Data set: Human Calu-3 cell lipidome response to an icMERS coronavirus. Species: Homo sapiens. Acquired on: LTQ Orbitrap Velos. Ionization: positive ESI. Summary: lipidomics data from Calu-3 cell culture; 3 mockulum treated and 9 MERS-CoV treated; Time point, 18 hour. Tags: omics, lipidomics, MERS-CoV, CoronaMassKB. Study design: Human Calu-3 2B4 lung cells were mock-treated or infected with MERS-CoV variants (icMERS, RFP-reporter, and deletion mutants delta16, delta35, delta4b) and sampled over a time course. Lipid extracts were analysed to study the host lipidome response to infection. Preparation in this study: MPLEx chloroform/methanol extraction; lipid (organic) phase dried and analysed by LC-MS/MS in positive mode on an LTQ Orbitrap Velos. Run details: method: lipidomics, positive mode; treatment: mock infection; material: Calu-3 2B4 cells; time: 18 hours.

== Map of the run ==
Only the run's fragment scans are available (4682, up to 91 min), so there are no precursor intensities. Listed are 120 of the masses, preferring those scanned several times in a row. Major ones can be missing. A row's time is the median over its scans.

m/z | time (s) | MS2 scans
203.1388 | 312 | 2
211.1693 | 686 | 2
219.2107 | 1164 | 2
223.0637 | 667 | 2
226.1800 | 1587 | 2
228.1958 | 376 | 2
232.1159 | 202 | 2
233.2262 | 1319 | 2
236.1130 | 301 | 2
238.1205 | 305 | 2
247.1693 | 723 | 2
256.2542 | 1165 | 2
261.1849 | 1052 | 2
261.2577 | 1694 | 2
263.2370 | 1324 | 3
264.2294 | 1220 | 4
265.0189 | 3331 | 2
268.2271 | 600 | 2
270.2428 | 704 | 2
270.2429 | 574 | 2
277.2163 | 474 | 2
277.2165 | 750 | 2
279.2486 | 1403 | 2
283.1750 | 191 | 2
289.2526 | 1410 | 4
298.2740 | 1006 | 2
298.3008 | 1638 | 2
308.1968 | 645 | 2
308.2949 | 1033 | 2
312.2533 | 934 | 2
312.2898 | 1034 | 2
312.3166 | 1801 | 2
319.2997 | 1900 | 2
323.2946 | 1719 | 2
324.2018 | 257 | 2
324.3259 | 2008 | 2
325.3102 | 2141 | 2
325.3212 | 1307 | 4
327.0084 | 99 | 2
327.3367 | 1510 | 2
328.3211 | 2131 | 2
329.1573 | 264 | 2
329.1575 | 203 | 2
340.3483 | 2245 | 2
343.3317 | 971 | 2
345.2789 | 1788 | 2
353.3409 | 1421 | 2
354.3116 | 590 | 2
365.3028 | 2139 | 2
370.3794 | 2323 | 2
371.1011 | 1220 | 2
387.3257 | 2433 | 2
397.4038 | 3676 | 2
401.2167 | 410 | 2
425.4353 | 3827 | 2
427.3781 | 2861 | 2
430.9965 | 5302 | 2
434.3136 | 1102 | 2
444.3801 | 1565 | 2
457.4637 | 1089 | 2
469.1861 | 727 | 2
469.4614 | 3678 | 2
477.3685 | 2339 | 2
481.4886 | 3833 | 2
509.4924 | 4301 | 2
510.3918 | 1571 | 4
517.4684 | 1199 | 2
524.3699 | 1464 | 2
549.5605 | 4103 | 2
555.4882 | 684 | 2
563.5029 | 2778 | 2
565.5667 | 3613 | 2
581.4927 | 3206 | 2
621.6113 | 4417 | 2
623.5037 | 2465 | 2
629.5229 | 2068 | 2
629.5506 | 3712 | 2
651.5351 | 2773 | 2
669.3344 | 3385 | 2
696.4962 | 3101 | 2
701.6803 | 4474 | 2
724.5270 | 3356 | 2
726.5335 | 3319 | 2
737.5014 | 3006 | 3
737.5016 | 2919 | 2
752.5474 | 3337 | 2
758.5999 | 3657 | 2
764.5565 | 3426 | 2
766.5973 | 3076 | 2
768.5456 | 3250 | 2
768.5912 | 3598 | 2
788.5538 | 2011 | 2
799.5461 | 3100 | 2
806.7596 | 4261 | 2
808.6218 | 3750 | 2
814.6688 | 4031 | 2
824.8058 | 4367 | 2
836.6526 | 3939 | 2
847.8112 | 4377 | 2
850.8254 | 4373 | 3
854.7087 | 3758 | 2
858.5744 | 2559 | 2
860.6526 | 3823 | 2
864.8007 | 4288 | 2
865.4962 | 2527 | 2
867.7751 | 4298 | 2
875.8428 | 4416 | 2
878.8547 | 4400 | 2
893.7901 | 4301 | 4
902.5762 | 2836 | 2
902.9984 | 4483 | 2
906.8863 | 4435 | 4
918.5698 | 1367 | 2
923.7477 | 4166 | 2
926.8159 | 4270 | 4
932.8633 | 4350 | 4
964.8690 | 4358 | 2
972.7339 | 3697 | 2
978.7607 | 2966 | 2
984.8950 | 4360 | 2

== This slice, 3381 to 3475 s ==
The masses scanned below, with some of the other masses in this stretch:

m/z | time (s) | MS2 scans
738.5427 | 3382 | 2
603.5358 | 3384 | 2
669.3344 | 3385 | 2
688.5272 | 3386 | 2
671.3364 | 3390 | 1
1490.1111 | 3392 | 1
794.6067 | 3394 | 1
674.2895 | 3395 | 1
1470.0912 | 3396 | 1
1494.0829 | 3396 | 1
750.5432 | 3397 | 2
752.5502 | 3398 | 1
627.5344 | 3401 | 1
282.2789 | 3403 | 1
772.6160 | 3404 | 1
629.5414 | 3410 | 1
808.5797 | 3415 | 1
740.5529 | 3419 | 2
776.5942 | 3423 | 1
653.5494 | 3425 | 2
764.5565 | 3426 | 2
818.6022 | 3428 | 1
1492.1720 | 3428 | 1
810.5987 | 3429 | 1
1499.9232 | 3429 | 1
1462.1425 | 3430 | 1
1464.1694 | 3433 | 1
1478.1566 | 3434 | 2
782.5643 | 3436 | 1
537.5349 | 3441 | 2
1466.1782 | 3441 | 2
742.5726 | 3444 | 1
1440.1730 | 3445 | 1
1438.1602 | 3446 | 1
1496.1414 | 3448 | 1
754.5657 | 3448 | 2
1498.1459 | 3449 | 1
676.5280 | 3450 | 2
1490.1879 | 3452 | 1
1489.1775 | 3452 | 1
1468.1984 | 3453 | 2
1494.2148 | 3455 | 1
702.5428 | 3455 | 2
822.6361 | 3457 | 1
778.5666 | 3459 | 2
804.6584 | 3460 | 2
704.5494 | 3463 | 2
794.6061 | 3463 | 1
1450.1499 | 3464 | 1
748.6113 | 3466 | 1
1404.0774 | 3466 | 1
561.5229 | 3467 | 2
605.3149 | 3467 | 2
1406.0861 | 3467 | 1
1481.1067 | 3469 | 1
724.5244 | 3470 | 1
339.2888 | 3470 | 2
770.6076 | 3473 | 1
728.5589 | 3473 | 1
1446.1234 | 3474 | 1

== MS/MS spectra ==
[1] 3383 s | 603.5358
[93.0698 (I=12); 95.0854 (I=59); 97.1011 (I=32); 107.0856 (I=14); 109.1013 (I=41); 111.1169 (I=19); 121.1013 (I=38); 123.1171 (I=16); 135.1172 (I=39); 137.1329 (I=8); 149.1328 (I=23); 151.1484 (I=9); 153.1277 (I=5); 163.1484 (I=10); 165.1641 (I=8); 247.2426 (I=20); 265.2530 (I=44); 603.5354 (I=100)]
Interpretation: C39H71O4+; most likely C39H72O5 as [M+H-H2O]+. No structure assigned. Likely class: Glycerolipids.
Fragment ions: 93.0698 C7H9+; 95.0854 C7H11+; 97.1011 C7H13+; 107.0856 C8H11+; 109.1013 C8H13+; 111.1169 C8H15+; 121.1013 C9H13+; 123.1171 C9H15+; 135.1172 C10H15+; 137.1329 C10H17+; 149.1328 C11H17+; 151.1484 C11H19+; 153.1277 C10H17O+; 163.1484 C12H19+; 165.1641 C12H21+; 247.2426 C18H31+; 265.2530 C18H33O+; 603.5354 C39H71O4+ precursor

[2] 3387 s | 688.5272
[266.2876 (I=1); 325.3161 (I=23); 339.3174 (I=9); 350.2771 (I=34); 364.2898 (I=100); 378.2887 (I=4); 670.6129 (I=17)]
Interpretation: The ion is C38H75NO7P+. This scan alone may not settle the call.

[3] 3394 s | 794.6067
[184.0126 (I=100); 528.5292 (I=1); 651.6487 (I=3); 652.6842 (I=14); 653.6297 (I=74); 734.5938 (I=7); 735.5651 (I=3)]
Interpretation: Tentatively the lipid PC 38:3 (C46H86NO8P, [M+H-H2O]+). This scan alone may not settle the call.

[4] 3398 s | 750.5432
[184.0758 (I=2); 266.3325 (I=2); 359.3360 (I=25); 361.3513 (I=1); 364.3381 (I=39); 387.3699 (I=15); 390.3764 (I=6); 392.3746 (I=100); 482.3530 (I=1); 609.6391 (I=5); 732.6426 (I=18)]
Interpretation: The ion is C43H77NO7P+. This scan alone may not settle the call. Much of the strong signal is not assigned to this ion.

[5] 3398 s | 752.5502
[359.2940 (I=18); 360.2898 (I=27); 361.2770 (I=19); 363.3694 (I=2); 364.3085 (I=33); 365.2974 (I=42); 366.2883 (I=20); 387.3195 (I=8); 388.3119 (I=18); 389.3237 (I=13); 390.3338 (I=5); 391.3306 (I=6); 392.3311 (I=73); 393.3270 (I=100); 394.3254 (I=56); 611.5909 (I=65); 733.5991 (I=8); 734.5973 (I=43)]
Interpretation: Ion formula probably C43H77NO7P+. What was isolated is the M+2 isotope of that ion.

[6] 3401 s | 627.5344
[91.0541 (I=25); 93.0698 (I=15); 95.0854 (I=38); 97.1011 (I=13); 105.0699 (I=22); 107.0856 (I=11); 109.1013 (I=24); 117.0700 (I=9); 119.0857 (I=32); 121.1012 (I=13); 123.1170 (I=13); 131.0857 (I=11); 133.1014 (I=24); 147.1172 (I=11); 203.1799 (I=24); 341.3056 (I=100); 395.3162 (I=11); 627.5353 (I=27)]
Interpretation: C41H71O4+; most likely C41H72O5 as [M+H-H2O]+. No structure assigned. Likely class: Glycerolipids.
Fragment ions: 91.0541 C7H7+; 93.0698 C7H9+; 95.0854 C7H11+; 97.1011 C7H13+; 105.0699 C8H9+; 107.0856 C8H11+; 109.1013 C8H13+; 117.0700 C9H9+; 119.0857 C9H11+; 121.1012 C9H13+; 123.1170 C9H15+; 131.0857 C10H11+; 133.1014 C10H13+; 147.1172 C11H15+; 203.1799 C15H23+; 341.3056 C21H41O3+; 395.3162 C24H43O4+; 627.5353 C41H71O4+ precursor

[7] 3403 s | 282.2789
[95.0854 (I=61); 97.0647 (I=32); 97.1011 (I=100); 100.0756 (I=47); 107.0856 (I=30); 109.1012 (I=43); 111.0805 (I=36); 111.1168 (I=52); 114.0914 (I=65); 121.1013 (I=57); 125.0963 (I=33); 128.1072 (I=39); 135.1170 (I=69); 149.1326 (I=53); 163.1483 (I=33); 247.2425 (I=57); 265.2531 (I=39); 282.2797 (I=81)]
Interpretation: Tentatively the lipid FA 18:1 amide (C18H35NO, [M+H]+).
Fragment ions: 95.0854 C7H11+; 97.0647 C6H9O+; 97.1011 C7H13+; 100.0756 C5H10NO+; 107.0856 C8H11+; 109.1012 C8H13+; 111.0805 C7H11O+; 111.1168 C8H15+; 114.0914 C6H12NO+; 121.1013 C9H13+; 125.0963 C8H13O+; 128.1072 C7H14NO+; 135.1170 C10H15+; 149.1326 C11H17+; 247.2425 C18H31+ (loss of H2O + NH3); 265.2531 C18H33O+ (loss of NH3); 282.2797 C18H36NO+ precursor

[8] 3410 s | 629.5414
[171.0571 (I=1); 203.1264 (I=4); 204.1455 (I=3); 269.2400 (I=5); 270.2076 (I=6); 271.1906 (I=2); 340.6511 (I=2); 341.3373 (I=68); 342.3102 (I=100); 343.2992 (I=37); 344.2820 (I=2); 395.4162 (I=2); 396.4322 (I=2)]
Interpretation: Ion formula probably C41H71O4+. What was isolated is the M+2 isotope of that ion.

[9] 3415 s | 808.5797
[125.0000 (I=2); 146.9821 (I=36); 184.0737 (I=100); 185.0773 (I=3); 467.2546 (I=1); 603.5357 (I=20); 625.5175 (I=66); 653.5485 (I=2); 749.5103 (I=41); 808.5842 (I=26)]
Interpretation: Ion formula probably C44H84NNaO8P+. This scan alone may not settle the call.
Fragment ions: 146.9821 C2H5NaO4P+; 603.5357 C39H71O4+; 749.5103 C41H75NaO8P+ (loss of C3H9N); 808.5842 C44H84NNaO8P+ precursor

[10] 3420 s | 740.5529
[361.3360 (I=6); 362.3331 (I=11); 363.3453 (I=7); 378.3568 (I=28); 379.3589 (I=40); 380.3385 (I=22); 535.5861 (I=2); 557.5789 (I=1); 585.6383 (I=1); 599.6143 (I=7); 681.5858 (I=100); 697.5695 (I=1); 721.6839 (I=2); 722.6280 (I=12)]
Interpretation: The ion is C40H80NNaO7P+. This scan alone may not settle the call.

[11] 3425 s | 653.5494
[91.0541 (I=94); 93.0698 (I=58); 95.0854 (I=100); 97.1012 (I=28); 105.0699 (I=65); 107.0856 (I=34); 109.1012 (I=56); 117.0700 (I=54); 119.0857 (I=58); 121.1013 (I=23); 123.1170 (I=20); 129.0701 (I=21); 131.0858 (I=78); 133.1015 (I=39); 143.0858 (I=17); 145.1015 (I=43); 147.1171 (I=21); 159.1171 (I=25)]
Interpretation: The ion is C43H73O4+. Likely class: Glycerolipids.
Fragment ions: 91.0541 C7H7+; 93.0698 C7H9+; 95.0854 C7H11+; 97.1012 C7H13+; 105.0699 C8H9+; 107.0856 C8H11+; 109.1012 C8H13+; 117.0700 C9H9+; 119.0857 C9H11+; 121.1013 C9H13+; 123.1170 C9H15+; 129.0701 C10H9+; 131.0858 C10H11+; 133.1015 C10H13+; 143.0858 C11H11+; 145.1015 C11H13+; 147.1171 C11H15+; 159.1171 C12H15+

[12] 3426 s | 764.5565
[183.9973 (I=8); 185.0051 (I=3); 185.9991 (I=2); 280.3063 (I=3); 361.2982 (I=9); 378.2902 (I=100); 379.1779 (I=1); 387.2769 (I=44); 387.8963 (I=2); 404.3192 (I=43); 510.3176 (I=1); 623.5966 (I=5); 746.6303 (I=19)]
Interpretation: The ion is C44H79NO7P+. Likely class: Glycerophospholipids. This scan alone may not settle the call.
Fragment ions: 387.2769 C24H37NO3+•

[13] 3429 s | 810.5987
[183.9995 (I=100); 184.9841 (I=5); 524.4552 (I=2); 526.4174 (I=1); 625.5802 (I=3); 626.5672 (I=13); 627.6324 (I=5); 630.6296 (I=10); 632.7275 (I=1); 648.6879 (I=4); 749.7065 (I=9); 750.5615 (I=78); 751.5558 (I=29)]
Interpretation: Ion formula probably C46H85NO8P+.

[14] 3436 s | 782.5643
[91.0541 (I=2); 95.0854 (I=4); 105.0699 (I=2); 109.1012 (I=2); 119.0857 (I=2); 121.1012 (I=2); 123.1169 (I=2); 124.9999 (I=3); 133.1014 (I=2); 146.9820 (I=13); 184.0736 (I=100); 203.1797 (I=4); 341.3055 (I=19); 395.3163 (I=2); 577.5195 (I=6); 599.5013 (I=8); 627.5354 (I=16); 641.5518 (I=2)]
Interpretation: Ion formula probably C42H82NNaO8P+. This scan alone may not settle the call.
Fragment ions: 146.9820 C2H5NaO4P+; 341.3055 C21H41O3+; 599.5013 C37H68NaO4+

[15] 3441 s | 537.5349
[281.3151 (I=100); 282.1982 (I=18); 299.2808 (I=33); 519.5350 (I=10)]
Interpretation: The ion is C34H69N2O2+. This scan alone may not settle the call. Much of the strong signal is not assigned to this ion.

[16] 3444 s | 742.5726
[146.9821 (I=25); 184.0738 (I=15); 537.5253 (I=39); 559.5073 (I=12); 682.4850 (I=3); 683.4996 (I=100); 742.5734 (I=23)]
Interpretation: Ion formula probably C40H82NNaO7P+. Likely class: Glycerophospholipids.
Fragment ions: 146.9821 C2H5NaO4P+; 537.5253 C35H69O3+; 683.4996 C37H73NaO7P+ (loss of C3H9N); 742.5734 C40H82NNaO7P+ precursor

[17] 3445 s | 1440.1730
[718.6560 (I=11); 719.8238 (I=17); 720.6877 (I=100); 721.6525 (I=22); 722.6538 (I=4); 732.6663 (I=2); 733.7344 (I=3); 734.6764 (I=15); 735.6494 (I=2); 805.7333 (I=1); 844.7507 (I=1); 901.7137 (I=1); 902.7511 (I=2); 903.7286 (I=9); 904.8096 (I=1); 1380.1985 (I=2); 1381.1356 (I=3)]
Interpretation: Ion formula probably C80H165N2O14P2+. This ion alone may not settle the call. Much of the strong signal is not assigned to this ion.

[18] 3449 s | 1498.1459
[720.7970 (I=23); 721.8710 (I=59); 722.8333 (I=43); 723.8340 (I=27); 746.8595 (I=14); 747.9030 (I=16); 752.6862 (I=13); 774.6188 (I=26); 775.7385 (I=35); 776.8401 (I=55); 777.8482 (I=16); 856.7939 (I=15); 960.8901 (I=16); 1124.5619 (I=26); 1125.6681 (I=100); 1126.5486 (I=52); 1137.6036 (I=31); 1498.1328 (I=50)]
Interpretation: Ion formula probably C82H164NO17P2+. What was isolated is the M+1 isotope of that ion.

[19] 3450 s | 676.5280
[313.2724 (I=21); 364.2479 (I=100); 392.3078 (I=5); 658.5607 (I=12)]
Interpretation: Tentatively the lipid PE O-32:1 (C37H74NO7P, [M+H]+). This scan alone may not settle the call.
Fragment ions: 364.2479 C21H34NO4+

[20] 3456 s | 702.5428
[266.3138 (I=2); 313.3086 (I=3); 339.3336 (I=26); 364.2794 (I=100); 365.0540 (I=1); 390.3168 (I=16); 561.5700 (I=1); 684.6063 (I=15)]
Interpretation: Ion formula probably C39H77NO7P+. This scan alone may not settle the call.

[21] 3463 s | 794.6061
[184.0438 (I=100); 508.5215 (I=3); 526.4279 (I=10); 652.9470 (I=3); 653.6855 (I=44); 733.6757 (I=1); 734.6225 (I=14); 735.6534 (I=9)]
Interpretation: Tentatively the lipid PC 38:3 (C46H86NO8P, [M+H-H2O]+). This scan alone may not settle the call.
Fragment ions: 526.4279 C34H56NO3+

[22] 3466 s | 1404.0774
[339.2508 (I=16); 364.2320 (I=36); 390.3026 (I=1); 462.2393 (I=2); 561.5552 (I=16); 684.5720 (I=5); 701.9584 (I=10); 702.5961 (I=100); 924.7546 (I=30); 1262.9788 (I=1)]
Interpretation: Ion formula probably C78H153N2O14P2+. This ion alone may not settle the call. Much of the strong signal is not assigned to this ion.

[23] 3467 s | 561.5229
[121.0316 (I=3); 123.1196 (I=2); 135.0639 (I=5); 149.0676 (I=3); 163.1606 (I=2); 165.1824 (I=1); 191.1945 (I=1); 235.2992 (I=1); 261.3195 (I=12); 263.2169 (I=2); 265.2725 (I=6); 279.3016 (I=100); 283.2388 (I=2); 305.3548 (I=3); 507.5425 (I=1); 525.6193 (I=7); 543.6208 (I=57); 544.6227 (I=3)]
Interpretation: Ion formula probably C37H69O3+. This scan alone may not settle the call. Much of the strong signal is not assigned to this ion.

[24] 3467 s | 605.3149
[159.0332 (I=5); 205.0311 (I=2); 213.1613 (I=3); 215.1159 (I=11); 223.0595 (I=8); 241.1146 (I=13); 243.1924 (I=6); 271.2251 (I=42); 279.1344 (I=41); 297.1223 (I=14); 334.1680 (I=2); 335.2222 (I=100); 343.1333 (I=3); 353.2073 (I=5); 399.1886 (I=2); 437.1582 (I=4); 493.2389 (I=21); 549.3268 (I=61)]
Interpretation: The ion is C33H51O6P2+. This scan alone may not settle the call.

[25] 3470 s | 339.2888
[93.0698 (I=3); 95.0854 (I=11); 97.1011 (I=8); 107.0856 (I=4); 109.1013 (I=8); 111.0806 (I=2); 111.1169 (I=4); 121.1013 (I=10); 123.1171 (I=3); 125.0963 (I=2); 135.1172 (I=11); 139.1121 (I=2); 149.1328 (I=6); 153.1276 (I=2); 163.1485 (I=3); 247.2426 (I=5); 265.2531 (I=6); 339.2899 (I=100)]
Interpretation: C21H39O3+; most likely C21H40O4 as [M+H-H2O]+. No structure assigned.
Fragment ions: 93.0698 C7H9+; 95.0854 C7H11+; 97.1011 C7H13+; 107.0856 C8H11+; 109.1013 C8H13+; 111.0806 C7H11O+; 111.1169 C8H15+; 121.1013 C9H13+; 123.1171 C9H15+; 125.0963 C8H13O+; 135.1172 C10H15+; 139.1121 C9H15O+; 149.1328 C11H17+; 153.1276 C10H17O+; 163.1485 C12H19+; 247.2426 C18H31+ (loss of C3H8O3); 265.2531 C18H33O+ (loss of C3H6O2); 339.2899 C21H39O3+ precursor

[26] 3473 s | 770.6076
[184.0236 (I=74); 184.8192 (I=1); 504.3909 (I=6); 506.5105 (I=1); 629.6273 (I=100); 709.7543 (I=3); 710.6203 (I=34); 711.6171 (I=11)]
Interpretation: Ion formula probably C44H85NO7P+. This scan alone may not settle the call.

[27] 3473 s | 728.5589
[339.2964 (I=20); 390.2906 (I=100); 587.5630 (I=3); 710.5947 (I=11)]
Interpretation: The ion is C41H79NO7P+. Likely class: Glycerophospholipids. This scan alone may not settle the call.

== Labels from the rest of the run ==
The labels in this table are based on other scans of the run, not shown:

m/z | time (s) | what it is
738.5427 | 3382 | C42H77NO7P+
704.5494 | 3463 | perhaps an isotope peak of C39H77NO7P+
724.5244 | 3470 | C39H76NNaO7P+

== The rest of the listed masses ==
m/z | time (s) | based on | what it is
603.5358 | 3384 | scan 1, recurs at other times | probably C39H72O5 [M+H-H2O]+ (perhaps background, or a peak's tail)
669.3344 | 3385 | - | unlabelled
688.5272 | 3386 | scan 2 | probably C38H75NO7P+
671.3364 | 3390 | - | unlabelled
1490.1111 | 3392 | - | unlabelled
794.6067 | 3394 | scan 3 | tentatively PC 38:3, C46H86NO8P [M+H-H2O]+
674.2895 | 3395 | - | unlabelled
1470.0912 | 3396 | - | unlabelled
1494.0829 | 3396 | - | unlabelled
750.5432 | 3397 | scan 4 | probably C43H77NO7P+ (the spectrum may be mixed)
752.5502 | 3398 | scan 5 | perhaps an isotope peak of C43H77NO7P+
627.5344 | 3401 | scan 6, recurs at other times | probably C41H72O5 [M+H-H2O]+ (perhaps background, or a peak's tail)
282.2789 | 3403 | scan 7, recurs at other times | tentatively FA 18:1 amide, C18H35NO [M+H]+, usually a lab contaminant (perhaps background, or a peak's tail)
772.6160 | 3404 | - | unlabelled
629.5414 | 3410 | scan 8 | perhaps an isotope peak of C41H71O4+
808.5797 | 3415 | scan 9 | tentatively C44H84NNaO8P+
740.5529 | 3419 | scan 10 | probably C40H80NNaO7P+
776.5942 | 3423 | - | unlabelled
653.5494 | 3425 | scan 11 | C43H73O4+
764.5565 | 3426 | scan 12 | probably C44H79NO7P+
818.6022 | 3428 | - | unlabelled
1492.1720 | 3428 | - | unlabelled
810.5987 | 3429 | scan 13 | tentatively C46H85NO8P+
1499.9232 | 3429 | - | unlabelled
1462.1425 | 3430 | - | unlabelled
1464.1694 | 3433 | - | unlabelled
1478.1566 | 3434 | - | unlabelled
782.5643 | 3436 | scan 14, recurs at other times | tentatively C42H82NNaO8P+ (perhaps background, or a peak's tail)
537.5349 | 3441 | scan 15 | probably C34H69N2O2+ (the spectrum may be mixed)
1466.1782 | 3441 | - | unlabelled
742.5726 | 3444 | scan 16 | tentatively C40H82NNaO7P+
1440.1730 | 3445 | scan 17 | tentatively C80H165N2O14P2+ (the spectrum may be mixed)
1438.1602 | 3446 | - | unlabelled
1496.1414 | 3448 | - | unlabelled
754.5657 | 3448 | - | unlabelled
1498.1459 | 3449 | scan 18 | perhaps an isotope peak of C82H164NO17P2+
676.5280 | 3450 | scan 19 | tentatively PE O-32:1, C37H74NO7P [M+H]+
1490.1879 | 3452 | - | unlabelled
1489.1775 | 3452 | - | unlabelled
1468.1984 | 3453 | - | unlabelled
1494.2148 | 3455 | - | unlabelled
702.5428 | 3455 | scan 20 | tentatively C39H77NO7P+
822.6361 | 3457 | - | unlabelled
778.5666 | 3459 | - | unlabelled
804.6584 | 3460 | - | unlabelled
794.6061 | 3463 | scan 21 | tentatively PC 38:3, C46H86NO8P [M+H-H2O]+
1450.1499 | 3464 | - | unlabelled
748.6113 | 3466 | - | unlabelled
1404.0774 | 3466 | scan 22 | tentatively C78H153N2O14P2+ (the spectrum may be mixed)
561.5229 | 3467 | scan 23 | tentatively C37H69O3+ (the spectrum may be mixed)
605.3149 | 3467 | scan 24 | probably C33H51O6P2+
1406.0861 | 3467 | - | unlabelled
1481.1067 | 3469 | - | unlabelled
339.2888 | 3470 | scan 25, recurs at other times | probably C21H40O4 [M+H-H2O]+ (perhaps background, or a peak's tail)
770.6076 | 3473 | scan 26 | tentatively C44H85NO7P+
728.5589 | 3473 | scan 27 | probably C41H79NO7P+
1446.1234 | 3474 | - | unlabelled